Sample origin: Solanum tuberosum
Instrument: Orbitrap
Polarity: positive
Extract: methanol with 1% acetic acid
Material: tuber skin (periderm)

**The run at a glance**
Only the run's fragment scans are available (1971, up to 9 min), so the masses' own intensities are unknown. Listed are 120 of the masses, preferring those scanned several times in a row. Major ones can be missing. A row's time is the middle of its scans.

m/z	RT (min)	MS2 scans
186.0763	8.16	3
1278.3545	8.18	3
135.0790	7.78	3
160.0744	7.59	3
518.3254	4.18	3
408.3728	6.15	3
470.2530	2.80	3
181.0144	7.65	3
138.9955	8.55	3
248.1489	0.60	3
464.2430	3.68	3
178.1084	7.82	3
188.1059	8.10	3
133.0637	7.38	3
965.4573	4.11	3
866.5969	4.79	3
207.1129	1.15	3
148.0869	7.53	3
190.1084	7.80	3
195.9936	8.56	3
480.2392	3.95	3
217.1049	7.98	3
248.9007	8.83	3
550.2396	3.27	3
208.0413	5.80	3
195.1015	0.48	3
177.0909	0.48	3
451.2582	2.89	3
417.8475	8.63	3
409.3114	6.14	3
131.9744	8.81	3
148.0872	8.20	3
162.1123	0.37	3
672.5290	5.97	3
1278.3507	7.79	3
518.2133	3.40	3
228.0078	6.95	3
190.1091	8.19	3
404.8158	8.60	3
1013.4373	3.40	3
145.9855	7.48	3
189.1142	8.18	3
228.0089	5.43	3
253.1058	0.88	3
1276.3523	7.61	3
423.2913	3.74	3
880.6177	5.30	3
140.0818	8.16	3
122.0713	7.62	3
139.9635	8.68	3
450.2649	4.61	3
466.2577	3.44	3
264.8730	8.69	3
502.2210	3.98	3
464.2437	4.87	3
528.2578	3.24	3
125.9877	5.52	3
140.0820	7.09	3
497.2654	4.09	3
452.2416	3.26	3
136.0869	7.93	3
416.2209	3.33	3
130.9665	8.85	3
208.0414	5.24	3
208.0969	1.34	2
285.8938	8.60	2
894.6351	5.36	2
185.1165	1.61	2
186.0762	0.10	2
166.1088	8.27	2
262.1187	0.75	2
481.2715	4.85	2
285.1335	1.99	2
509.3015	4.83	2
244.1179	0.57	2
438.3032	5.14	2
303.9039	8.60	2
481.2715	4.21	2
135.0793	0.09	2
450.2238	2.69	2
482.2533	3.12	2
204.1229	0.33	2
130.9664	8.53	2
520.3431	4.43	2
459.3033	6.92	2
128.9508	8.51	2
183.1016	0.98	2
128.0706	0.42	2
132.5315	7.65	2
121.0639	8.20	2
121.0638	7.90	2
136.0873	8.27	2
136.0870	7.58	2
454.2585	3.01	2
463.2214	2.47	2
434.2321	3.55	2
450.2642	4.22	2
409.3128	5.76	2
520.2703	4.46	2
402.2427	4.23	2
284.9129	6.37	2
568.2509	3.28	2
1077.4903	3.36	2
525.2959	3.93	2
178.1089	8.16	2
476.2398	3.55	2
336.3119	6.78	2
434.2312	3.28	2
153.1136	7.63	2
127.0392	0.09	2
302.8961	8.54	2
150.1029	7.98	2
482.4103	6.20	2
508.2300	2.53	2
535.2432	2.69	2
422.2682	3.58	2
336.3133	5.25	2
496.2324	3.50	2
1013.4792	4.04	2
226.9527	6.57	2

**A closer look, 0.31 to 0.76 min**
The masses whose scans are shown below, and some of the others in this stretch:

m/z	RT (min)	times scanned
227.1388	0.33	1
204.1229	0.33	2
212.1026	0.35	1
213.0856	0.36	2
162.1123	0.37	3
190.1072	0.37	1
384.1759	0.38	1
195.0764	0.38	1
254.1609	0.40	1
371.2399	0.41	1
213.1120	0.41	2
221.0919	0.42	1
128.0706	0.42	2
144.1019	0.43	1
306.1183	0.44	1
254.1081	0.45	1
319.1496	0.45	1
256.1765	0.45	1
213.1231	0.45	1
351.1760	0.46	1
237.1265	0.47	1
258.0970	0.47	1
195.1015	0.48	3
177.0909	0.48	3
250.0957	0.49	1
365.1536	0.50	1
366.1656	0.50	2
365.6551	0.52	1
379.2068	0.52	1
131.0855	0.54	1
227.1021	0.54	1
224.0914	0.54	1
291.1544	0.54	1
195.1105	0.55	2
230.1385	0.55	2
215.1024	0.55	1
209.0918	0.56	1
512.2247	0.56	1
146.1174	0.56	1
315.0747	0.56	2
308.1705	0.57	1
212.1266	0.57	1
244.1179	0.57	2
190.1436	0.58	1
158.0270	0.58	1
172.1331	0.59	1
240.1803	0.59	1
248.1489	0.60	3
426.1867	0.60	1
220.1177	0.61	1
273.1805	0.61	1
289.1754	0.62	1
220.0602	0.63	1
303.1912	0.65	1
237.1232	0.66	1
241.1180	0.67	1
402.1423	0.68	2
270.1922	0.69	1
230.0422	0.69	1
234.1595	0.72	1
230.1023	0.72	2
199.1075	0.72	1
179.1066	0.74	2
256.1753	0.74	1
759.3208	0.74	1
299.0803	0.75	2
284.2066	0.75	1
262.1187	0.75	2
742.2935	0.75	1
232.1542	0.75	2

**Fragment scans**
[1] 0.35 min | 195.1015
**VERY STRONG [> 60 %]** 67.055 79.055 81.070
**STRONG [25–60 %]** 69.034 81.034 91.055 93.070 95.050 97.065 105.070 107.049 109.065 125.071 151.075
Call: Level 3: related to the [M+H]+ ion of Perillaldehyde, C=C(C)C1CC=C(C=O)CC1, with +CO2 (+43.9898 Da). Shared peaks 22, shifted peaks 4. So [M+H]+ of C11H14O3. Reads as a carboxyl group added. The formula is firmer than the structure.
Fragment ions: m/z 151.075 C9H11O2+ (C2H4O lost) | m/z 109.065 C7H9O+ (C4H6O2 lost) | m/z 107.049 C7H7O+ (C4H8O2 lost) | m/z 105.070 C8H9+ (C3H6O3 lost) | m/z 97.065 C6H9O+ (C5H6O2 lost) | m/z 95.050 C6H7O+ | m/z 93.070 C7H9+ | m/z 91.055 C7H7+ | m/z 81.070 C6H9+ | m/z 81.034 C5H5O+ | m/z 79.055 C6H7+ | m/z 69.034 C4H5O+ | m/z 67.055 C5H7+

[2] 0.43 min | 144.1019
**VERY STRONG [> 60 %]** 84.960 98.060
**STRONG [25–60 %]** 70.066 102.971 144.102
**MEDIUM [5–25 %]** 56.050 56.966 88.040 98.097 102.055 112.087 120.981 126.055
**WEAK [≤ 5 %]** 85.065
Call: Ion formula probably C7H14NO2+. Confidence 0.83.
Fragment ions: m/z 144.102 precursor | m/z 102.055 C4H8NO2+ (C3H6 lost) | m/z 98.097 C6H12N+ (CH2O2 lost) | m/z 98.060 C5H8NO+ (C2H6O lost) | m/z 88.040 C3H6NO2+ (C4H8 lost) | m/z 85.065 C5H9O+ (C2H5NO lost) | m/z 70.066 C4H8N+ (C3H6O2 lost) | m/z 56.050 C3H6N+ (C4H8O2 lost)

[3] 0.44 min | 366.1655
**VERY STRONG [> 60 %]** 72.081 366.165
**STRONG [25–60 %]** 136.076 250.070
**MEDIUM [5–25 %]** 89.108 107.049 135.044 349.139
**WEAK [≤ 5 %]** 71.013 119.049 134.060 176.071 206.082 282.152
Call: Tentatively Cathestatin B, NCCCCNC(=O)C(Cc1ccc(O)cc1)NC(=O)C1OC1C(=O)O (C17H23N3O6, [M+H]+). Confidence 0.54. Likely class: Carboxylic acids and derivatives.
Candidates for C17H23N3O6 [M+H]+, with the chance of each: Cathestatin B, NCCCCNC(=O)C(Cc1ccc(O)cc1)NC(=O)C1OC1C(=O)O, p=0.54 | none of these, p=0.46
Fragment ions: m/z 366.165 precursor | m/z 349.139 C17H21N2O6+ (NH3 lost) | m/z 250.070 C12H12NO5+ | m/z 176.071 C10H10NO2+ | m/z 136.076 C8H10NO+ | m/z 135.044 C8H7O2+ | m/z 107.049 C7H7O+ | m/z 89.108 C4H13N2+ | m/z 72.081 C4H10N+ | m/z 71.013 C3H3O2+

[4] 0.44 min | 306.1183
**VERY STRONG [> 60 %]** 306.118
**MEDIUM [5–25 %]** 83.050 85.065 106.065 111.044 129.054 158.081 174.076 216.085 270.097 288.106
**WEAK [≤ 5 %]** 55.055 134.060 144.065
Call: Mass differences fit 2 H2O to 270.097, C5H8O4 to 174.076, C6H10O5 to 144.065. Fragments with one fitting formula: 144.065 C6H10NO3+, 106.065 C7H8N+, 85.065 C5H9O+, 55.055 C4H7+.

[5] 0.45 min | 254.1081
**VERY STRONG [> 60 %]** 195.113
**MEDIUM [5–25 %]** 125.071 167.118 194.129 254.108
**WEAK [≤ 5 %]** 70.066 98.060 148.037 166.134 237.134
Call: Unassigned.

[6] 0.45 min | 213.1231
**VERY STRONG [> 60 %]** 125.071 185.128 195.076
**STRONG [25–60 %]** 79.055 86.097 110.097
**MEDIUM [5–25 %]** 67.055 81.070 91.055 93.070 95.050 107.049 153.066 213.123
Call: Likely formula C10H16N2O3 ([M+H]+, ion C10H17N2O3+). Confidence 0.76.
Fragment ions: m/z 213.123 precursor | m/z 185.128 C9H17N2O2+ (CO lost) | m/z 153.066 C7H9N2O2+ (C3H8O lost) | m/z 125.071 C6H9N2O+ (C4H8O2 lost) | m/z 110.097 C7H12N+ | m/z 107.049 C7H7O+ | m/z 95.050 C6H7O+ | m/z 93.070 C7H9+ | m/z 91.055 C7H7+ | m/z 86.097 C5H12N+ | m/z 81.070 C6H9+ | m/z 79.055 C6H7+ | m/z 67.055 C5H7+

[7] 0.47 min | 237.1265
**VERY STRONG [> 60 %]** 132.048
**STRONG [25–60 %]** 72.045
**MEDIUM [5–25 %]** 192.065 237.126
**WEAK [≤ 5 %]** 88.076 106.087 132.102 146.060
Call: Ranked ion formulas (unconfirmed): C9H21N2O3S+ 0.58. The first would be C9H20N2O3S as [M+H]+. Assuming C9H21N2O3S+: fragment formulas: 132.048 C5H10NOS+, 72.045 C3H6NO+.

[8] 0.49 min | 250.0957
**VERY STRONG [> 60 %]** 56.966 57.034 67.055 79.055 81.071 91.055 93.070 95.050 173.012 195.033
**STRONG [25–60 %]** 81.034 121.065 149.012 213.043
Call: Fragments with one fitting formula: 93.070 C7H9+, 91.055 C7H7+, 81.071 C6H9+, 81.034 C5H5O+, 79.055 C6H7+, 67.055 C5H7+, 57.034 C3H5O+. Commonly read as 91.055 (benzyl or tropylium), though other structures fit.

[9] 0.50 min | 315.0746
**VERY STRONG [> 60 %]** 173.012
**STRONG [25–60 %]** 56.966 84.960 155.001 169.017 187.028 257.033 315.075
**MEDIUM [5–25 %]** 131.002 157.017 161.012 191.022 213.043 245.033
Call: Reads as calcium adduct ion (CaC12H19O7+). Confidence 0.70.

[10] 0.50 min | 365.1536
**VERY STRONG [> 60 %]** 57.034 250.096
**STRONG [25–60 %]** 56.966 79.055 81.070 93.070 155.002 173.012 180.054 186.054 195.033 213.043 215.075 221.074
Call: Likely metal adduct ion. Confidence 0.63.

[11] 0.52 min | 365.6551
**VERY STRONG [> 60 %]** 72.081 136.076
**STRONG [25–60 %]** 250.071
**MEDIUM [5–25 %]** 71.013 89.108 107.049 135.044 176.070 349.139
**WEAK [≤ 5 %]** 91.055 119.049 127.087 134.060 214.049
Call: Fragments with one fitting formula: 89.108 C4H13N2+, 72.081 C4H10N+, 71.013 C3H3O2+.

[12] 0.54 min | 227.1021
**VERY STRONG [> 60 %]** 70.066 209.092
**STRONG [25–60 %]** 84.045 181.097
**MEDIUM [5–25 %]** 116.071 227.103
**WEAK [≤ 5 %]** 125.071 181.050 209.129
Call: Tentatively Cyclo(Pro-Glu), O=C(O)CCC1NC(=O)C2CCCN2C1=O or a related isomer (C10H14N2O4, [M+H]+). Confidence 0.59. Likely class: Carboxylic acids and derivatives.
Fragment ions: m/z 227.103 precursor | m/z 209.092 C10H13N2O3+ (H2O lost) | m/z 181.097 C9H13N2O2+ (CH2O2 lost) | m/z 116.071 C5H10NO2+ | m/z 84.045 C4H6NO+ | m/z 70.066 C4H8N+

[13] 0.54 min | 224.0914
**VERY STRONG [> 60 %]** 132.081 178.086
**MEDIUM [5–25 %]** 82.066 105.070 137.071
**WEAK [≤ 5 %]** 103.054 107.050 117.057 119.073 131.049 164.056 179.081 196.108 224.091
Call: Tentatively 2-(carboxymethylamino)-3-phenylpropanoic acid, O=C(O)CNC(Cc1ccccc1)C(=O)O (C11H13NO4, [M+H]+). Confidence 0.52. Likely class: Carboxylic acids and derivatives.
Candidates for C11H13NO4 [M+H]+, with the chance of each: 2-(carboxymethylamino)-3-phenylpropanoic acid, O=C(O)CNC(Cc1ccccc1)C(=O)O, p=0.52 | none of these, p=0.48
Fragment ions: m/z 224.091 precursor | m/z 178.086 C10H12NO2+ (CH2O2 lost) | m/z 132.081 C9H10N+ (C2H4O4 lost) | m/z 105.070 C8H9+ | m/z 82.066 C5H8N+

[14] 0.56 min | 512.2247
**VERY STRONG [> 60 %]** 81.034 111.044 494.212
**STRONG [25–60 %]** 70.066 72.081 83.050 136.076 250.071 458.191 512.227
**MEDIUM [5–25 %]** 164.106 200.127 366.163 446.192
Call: Fragments with one fitting formula: 81.034 C5H5O+, 72.081 C4H10N+, 70.066 C4H8N+. Commonly read as 70.066 (proline immonium), though other structures fit.

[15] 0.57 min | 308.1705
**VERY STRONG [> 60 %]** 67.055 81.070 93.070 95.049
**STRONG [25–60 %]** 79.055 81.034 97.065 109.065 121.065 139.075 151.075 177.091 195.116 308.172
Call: Ion formula probably C13H26NO7+. The call may need more than this one scan. Confidence 0.61.
Fragment ions: m/z 308.172 precursor | m/z 177.091 C11H13O2+ | m/z 151.075 C9H11O2+ | m/z 139.075 C8H11O2+ | m/z 121.065 C8H9O+ | m/z 109.065 C7H9O+ | m/z 97.065 C6H9O+ | m/z 95.049 C6H7O+ | m/z 93.070 C7H9+ | m/z 81.070 C6H9+ | m/z 81.034 C5H5O+ | m/z 79.055 C6H7+ | m/z 67.055 C5H7+

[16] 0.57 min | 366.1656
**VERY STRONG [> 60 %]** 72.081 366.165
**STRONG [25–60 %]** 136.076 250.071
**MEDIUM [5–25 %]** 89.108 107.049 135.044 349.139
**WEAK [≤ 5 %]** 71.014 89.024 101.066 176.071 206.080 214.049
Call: Tentatively Cathestatin B, NCCCCNC(=O)C(Cc1ccc(O)cc1)NC(=O)C1OC1C(=O)O (C17H23N3O6, [M+H]+). Confidence 0.53.
Candidates for C17H23N3O6 [M+H]+, with the chance of each: Cathestatin B, NCCCCNC(=O)C(Cc1ccc(O)cc1)NC(=O)C1OC1C(=O)O, p=0.53 | none of these, p=0.47
Fragment ions: m/z 366.165 precursor | m/z 349.139 C17H21N2O6+ (NH3 lost) | m/z 250.071 C12H12NO5+ | m/z 136.076 C8H10NO+ | m/z 135.044 C8H7O2+ | m/z 107.049 C7H7O+ | m/z 89.108 C4H13N2+ | m/z 72.081 C4H10N+ | m/z 71.014 C3H3O2+

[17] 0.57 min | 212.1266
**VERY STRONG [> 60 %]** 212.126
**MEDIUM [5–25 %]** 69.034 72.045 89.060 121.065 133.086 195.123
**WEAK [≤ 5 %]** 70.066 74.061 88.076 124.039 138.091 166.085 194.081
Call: Mass differences fit C2H6O to 166.085, C3H9NO2 to 121.065. Fragments with one fitting formula: 89.060 C4H9O2+, 88.076 C4H10NO+, 74.061 C3H8NO+, 72.045 C3H6NO+, 70.066 C4H8N+. Commonly read as 89.060 (polyethylene glycol unit), 70.066 (proline immonium), though other structures fit.

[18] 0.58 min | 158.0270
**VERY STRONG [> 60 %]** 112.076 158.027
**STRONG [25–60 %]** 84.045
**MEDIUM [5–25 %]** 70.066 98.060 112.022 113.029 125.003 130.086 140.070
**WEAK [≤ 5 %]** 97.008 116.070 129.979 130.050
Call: Ion formula probably C6H8NO2S+.

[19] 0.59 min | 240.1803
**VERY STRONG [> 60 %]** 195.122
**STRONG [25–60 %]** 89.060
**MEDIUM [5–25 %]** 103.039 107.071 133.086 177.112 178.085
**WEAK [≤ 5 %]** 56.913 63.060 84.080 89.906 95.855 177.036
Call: Likely 3,6,9,12-Tetraoxatetradecan-1-ol, CCOCCOCCOCCOCCO (C10H22O5, [M+NH4]+). Confidence 0.71. Likely class: Organooxygen compounds.
Candidates for C10H22O5 [M+NH4]+, with the chance of each: 3,6,9,12-Tetraoxatetradecan-1-ol, CCOCCOCCOCCOCCO, p=0.71 | none of these, p=0.29
Fragment ions: m/z 195.122 C8H19O5+ (C2H7N lost) | m/z 177.112 C8H17O4+ | m/z 107.071 C4H11O3+ | m/z 103.039 C4H7O3+ | m/z 89.060 C4H9O2+

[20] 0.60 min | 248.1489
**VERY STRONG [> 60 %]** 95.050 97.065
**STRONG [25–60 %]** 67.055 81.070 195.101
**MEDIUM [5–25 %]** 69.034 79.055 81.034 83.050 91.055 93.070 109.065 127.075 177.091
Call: Likely formula C11H18O5 ([M+NH4]+, ion C11H22NO5+). Confidence 0.97.
Fragment ions: m/z 195.101 C11H15O3+ (2 H2O + NH3 lost) | m/z 177.091 C11H13O2+ | m/z 127.075 C7H11O2+ | m/z 109.065 C7H9O+ | m/z 97.065 C6H9O+ | m/z 95.050 C6H7O+ | m/z 93.070 C7H9+ | m/z 91.055 C7H7+ | m/z 83.050 C5H7O+ | m/z 81.070 C6H9+ | m/z 81.034 C5H5O+ | m/z 79.055 C6H7+ | m/z 69.034 C4H5O+ | m/z 67.055 C5H7+

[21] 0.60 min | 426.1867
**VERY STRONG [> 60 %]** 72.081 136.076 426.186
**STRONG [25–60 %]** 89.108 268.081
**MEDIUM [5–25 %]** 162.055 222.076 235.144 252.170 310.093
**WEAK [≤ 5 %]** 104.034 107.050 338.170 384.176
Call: Ranked ion formulas (unconfirmed): C19H28N3O8+ 0.84; C20H32N3O3S2+ 0.12. The first would be C19H27N3O8 as [M+H]+. Assuming C19H28N3O8+: assigned ions: 338.170 C16H24N3O5+, 310.093 C14H16NO7+, 268.081 C12H14NO6+, 252.170 C13H22N3O2+, 235.144 C13H19N2O2+, 222.076 C11H12NO4+, 162.055 C9H8NO2+, 136.076 C8H10NO+, 89.108 C4H13N2+, 72.081 C4H10N+.

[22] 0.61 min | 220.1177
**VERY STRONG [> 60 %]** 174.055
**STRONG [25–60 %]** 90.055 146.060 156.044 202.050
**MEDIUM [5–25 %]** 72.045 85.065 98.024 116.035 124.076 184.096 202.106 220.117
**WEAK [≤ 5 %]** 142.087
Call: Ion formula C9H18NO5+; adduct and structure open. This scan alone may not settle the call. Much of the strong signal is not assigned to this ion.

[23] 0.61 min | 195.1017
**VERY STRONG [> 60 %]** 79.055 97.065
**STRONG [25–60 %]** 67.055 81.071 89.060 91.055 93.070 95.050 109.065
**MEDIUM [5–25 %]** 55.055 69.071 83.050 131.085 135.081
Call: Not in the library, but it fragments like Jasmonic acid (CCC=CCC1C(=O)CCC1CC(=O)O) offset by -16.0313 = -CH4. 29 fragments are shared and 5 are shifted. That gives C11H14O3 ([M+H]+). The formula is firmer than the structure.
Fragment ions: m/z 135.081 C9H11O+ (C2H4O2 lost) | m/z 131.085 C10H11+ (CH2O2 + H2O lost) | m/z 109.065 C7H9O+ (C4H6O2 lost) | m/z 97.065 C6H9O+ (C5H6O2 lost) | m/z 95.050 C6H7O+ | m/z 93.070 C7H9+ | m/z 91.055 C7H7+ | m/z 83.050 C5H7O+ | m/z 81.071 C6H9+ | m/z 79.055 C6H7+ | m/z 69.071 C5H9+ | m/z 67.055 C5H7+ | m/z 55.055 C4H7+

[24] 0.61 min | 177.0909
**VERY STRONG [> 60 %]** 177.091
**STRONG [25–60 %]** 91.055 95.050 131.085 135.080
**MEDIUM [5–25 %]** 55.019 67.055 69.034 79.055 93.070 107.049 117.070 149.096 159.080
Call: This mass peaks at the same time as that of scan 1, and the two masses fit one molecule, C11H14O3, as [M+H]+ there and [M+H-H2O]+ here. So this ion is probably C11H13O2+.
Fragment ions: m/z 177.091 precursor | m/z 159.080 C11H11O+ (H2O lost) | m/z 149.096 C10H13O+ (CO lost) | m/z 135.080 C9H11O+ (C2H2O lost) | m/z 131.085 C10H11+ (CH2O2 lost) | m/z 117.070 C9H9+ (C2H4O2 lost) | m/z 107.049 C7H7O+ (C4H6O lost) | m/z 95.050 C6H7O+ (C5H6O lost) | m/z 93.070 C7H9+ (C4H4O2 lost) | m/z 91.055 C7H7+ (C4H6O2 lost) | m/z 79.055 C6H7+ (C5H6O2 lost) | m/z 69.034 C4H5O+ | m/z 67.055 C5H7+ | m/z 55.019 C3H3O+

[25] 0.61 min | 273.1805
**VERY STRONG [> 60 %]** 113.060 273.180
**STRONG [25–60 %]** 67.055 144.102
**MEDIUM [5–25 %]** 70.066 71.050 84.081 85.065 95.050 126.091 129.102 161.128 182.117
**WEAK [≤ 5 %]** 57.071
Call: Likely formula C13H24N2O4 ([M+H]+, ion C13H25N2O4+). Confidence 0.80. Likely class: Carboxylic acids and derivatives.
Candidates for C13H24N2O4 [M+H]+, with the chance of each: CC(=CC(=O)NCCCC(C(=O)O)N(C)C)CCO (in silico), p=0.19 | none of these, p=0.81
Fragment ions: m/z 273.180 precursor | m/z 182.117 C10H16NO2+ (C3H9NO2 lost) | m/z 161.128 C7H17N2O2+ | m/z 144.102 C7H14NO2+ | m/z 129.102 C6H13N2O+ | m/z 126.091 C7H12NO+ | m/z 113.060 C6H9O2+ | m/z 95.050 C6H7O+ | m/z 85.065 C5H9O+ | m/z 84.081 C5H10N+ | m/z 71.050 C4H7O+ | m/z 70.066 C4H8N+ | m/z 67.055 C5H7+ | m/z 57.071 C4H9+

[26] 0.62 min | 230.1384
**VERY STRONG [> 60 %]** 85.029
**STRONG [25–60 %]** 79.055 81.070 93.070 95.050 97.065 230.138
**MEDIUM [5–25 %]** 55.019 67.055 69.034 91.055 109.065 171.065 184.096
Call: acylcarnitine; CAR 4:1; C11H19NO4; [M+H]+.
Fragment ions: m/z 230.138 precursor | m/z 184.096 C9H14NO3+ (C2H6O lost) | m/z 109.065 C7H9O+ | m/z 97.065 C6H9O+ | m/z 95.050 C6H7O+ | m/z 93.070 C7H9+ | m/z 91.055 C7H7+ | m/z 85.029 C4H5O2+ | m/z 81.070 C6H9+ | m/z 79.055 C6H7+ | m/z 69.034 C4H5O+ | m/z 67.055 C5H7+ | m/z 55.019 C3H3O+

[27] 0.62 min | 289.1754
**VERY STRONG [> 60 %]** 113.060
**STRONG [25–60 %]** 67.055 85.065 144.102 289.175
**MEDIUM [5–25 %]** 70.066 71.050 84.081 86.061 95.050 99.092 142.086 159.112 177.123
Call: Likely formula C13H24N2O5 ([M+H]+, ion C13H25N2O5+). Confidence 0.88.
Candidates for C13H24N2O5 [M+H]+, with the chance of each: CNC(CCCN(O)C(=O)C=C(C)CCO)C(=O)OC (in silico), p=0.22 | none of these, p=0.78
Fragment ions: m/z 289.175 precursor | m/z 177.123 C7H17N2O3+ | m/z 159.112 C7H15N2O2+ | m/z 144.102 C7H14NO2+ | m/z 142.086 C7H12NO2+ | m/z 113.060 C6H9O2+ | m/z 99.092 C5H11N2+ | m/z 95.050 C6H7O+ | m/z 86.061 C4H8NO+ | m/z 85.065 C5H9O+ | m/z 84.081 C5H10N+ | m/z 71.050 C4H7O+ | m/z 70.066 C4H8N+ | m/z 67.055 C5H7+

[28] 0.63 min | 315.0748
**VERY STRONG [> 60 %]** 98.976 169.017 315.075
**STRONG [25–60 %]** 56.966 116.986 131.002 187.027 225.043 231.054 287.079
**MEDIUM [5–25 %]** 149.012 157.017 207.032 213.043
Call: Reads as calcium adduct ion (CaC13H18NO4Na+). Confidence 0.67.

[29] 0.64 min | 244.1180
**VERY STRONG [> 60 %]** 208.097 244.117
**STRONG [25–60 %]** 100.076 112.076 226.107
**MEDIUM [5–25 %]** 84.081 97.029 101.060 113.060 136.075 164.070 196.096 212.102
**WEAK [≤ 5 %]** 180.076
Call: Ion formula C11H18NO5+; adduct and structure open. Confidence 0.99.
Fragment ions: m/z 244.117 precursor | m/z 226.107 C11H16NO4+ (H2O lost) | m/z 208.097 C11H14NO3+ (2 H2O lost) | m/z 196.096 C10H14NO3+ (CH4O2 lost) | m/z 164.070 C9H10NO2+ | m/z 136.075 C8H10NO+ | m/z 113.060 C6H9O2+ | m/z 112.076 C6H10NO+ | m/z 101.060 C5H9O2+ | m/z 100.076 C5H10NO+ | m/z 97.029 C5H5O2+ | m/z 84.081 C5H10N+

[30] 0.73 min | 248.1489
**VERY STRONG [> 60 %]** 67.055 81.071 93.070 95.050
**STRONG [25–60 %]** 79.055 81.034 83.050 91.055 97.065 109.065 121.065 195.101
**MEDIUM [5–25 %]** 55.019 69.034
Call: Likely formula C11H18O5 ([M+NH4]+, ion C11H22NO5+). Confidence 0.97.
Fragment ions: m/z 195.101 C11H15O3+ (2 H2O + NH3 lost) | m/z 121.065 C8H9O+ | m/z 109.065 C7H9O+ | m/z 97.065 C6H9O+ | m/z 95.050 C6H7O+ | m/z 93.070 C7H9+ | m/z 91.055 C7H7+ | m/z 83.050 C5H7O+ | m/z 81.071 C6H9+ | m/z 81.034 C5H5O+ | m/z 79.055 C6H7+ | m/z 69.034 C4H5O+ | m/z 67.055 C5H7+ | m/z 55.019 C3H3O+

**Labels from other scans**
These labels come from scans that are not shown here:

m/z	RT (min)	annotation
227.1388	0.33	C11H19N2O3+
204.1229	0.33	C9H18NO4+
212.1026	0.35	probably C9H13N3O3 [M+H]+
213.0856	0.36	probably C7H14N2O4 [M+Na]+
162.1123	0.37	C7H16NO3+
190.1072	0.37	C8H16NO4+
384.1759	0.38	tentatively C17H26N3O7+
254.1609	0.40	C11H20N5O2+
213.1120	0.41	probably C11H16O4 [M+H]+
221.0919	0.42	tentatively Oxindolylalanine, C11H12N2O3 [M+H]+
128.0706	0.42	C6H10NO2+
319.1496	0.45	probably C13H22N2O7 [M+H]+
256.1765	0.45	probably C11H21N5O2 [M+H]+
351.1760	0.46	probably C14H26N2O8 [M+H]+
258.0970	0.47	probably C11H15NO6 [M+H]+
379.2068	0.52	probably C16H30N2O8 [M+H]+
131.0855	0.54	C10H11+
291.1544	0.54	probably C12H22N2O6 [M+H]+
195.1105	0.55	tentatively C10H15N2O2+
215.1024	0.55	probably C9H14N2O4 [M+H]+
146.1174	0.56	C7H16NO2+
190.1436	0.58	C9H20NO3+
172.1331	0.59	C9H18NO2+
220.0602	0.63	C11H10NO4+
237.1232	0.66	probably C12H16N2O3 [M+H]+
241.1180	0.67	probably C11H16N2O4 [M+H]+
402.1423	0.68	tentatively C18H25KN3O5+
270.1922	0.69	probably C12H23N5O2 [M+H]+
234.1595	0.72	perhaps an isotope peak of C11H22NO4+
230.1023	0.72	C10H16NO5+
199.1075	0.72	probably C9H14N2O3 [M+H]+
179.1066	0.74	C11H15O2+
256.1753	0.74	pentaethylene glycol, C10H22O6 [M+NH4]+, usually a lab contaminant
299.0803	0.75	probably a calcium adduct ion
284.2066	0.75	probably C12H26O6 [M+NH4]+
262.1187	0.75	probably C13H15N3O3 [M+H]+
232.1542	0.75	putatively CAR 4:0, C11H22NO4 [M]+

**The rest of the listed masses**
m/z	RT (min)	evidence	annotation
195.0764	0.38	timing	probably [M+H-NH3]+ of the molecule that gives 212.1026 (C9H13N3O3)
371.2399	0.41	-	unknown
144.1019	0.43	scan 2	tentatively C7H14NO2+
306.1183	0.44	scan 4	unknown
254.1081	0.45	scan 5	unknown
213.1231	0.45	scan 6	probably C10H16N2O3 [M+H]+
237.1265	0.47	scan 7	unknown
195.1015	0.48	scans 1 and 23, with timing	probably [M+H-H2O]+ of the molecule that gives 213.1120 (C11H16O4)
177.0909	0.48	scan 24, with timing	probably [M+H-2H2O]+ of the molecule that gives 213.1120 (C11H16O4)
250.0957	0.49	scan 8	unknown
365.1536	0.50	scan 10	probably a metal adduct ion
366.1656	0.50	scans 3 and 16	tentatively Cathestatin B, C17H23N3O6 [M+H]+
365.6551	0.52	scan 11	unknown
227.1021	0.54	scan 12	tentatively Cyclo(Pro-Glu) or an isomer, C10H14N2O4 [M+H]+
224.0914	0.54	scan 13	tentatively 2-(carboxymethylamino)-3-phenylpropanoic acid, C11H13NO4 [M+H]+
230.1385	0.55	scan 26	CAR 4:1, C11H19NO4 [M+H]+
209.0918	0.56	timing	probably [M+H-H2O]+ of the molecule that gives 227.1021 (tentatively Cyclo(Pro-Glu) or an isomer)
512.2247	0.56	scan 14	unknown
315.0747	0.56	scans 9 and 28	probably a calcium adduct ion
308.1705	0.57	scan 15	tentatively C13H26NO7+
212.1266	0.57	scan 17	unknown
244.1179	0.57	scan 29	C11H18NO5+
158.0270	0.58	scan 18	tentatively C6H8NO2S+
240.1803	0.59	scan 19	likely 3,6,9,12-Tetraoxatetradecan-1-ol, C10H22O5 [M+NH4]+, usually a lab contaminant
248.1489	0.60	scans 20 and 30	probably C11H18O5 [M+NH4]+
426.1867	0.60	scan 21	unknown
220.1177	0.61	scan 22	probably C9H18NO5+ (the spectrum may be mixed)
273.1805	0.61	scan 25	probably C13H24N2O4 [M+H]+
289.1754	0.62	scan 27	probably C13H24N2O5 [M+H]+
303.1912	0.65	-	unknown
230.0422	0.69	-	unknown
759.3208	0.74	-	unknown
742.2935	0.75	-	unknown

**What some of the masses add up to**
- At 0.35 min, 2 masses probably come from one molecule, C9H13N3O3: 212.1026 [M+H]+ and 195.0764 [M+H-NH3]+.
- At 0.41 min, 3 masses probably come from one molecule, C11H16O4: 213.1120 [M+H]+, 195.1015 [M+H-H2O]+ and 177.0909 [M+H-2H2O]+.
- At 0.54 min, 2 masses probably come from one molecule, tentatively Cyclo(Pro-Glu) or an isomer (C10H14N2O4): 227.1021 [M+H]+ and 209.0918 [M+H-H2O]+.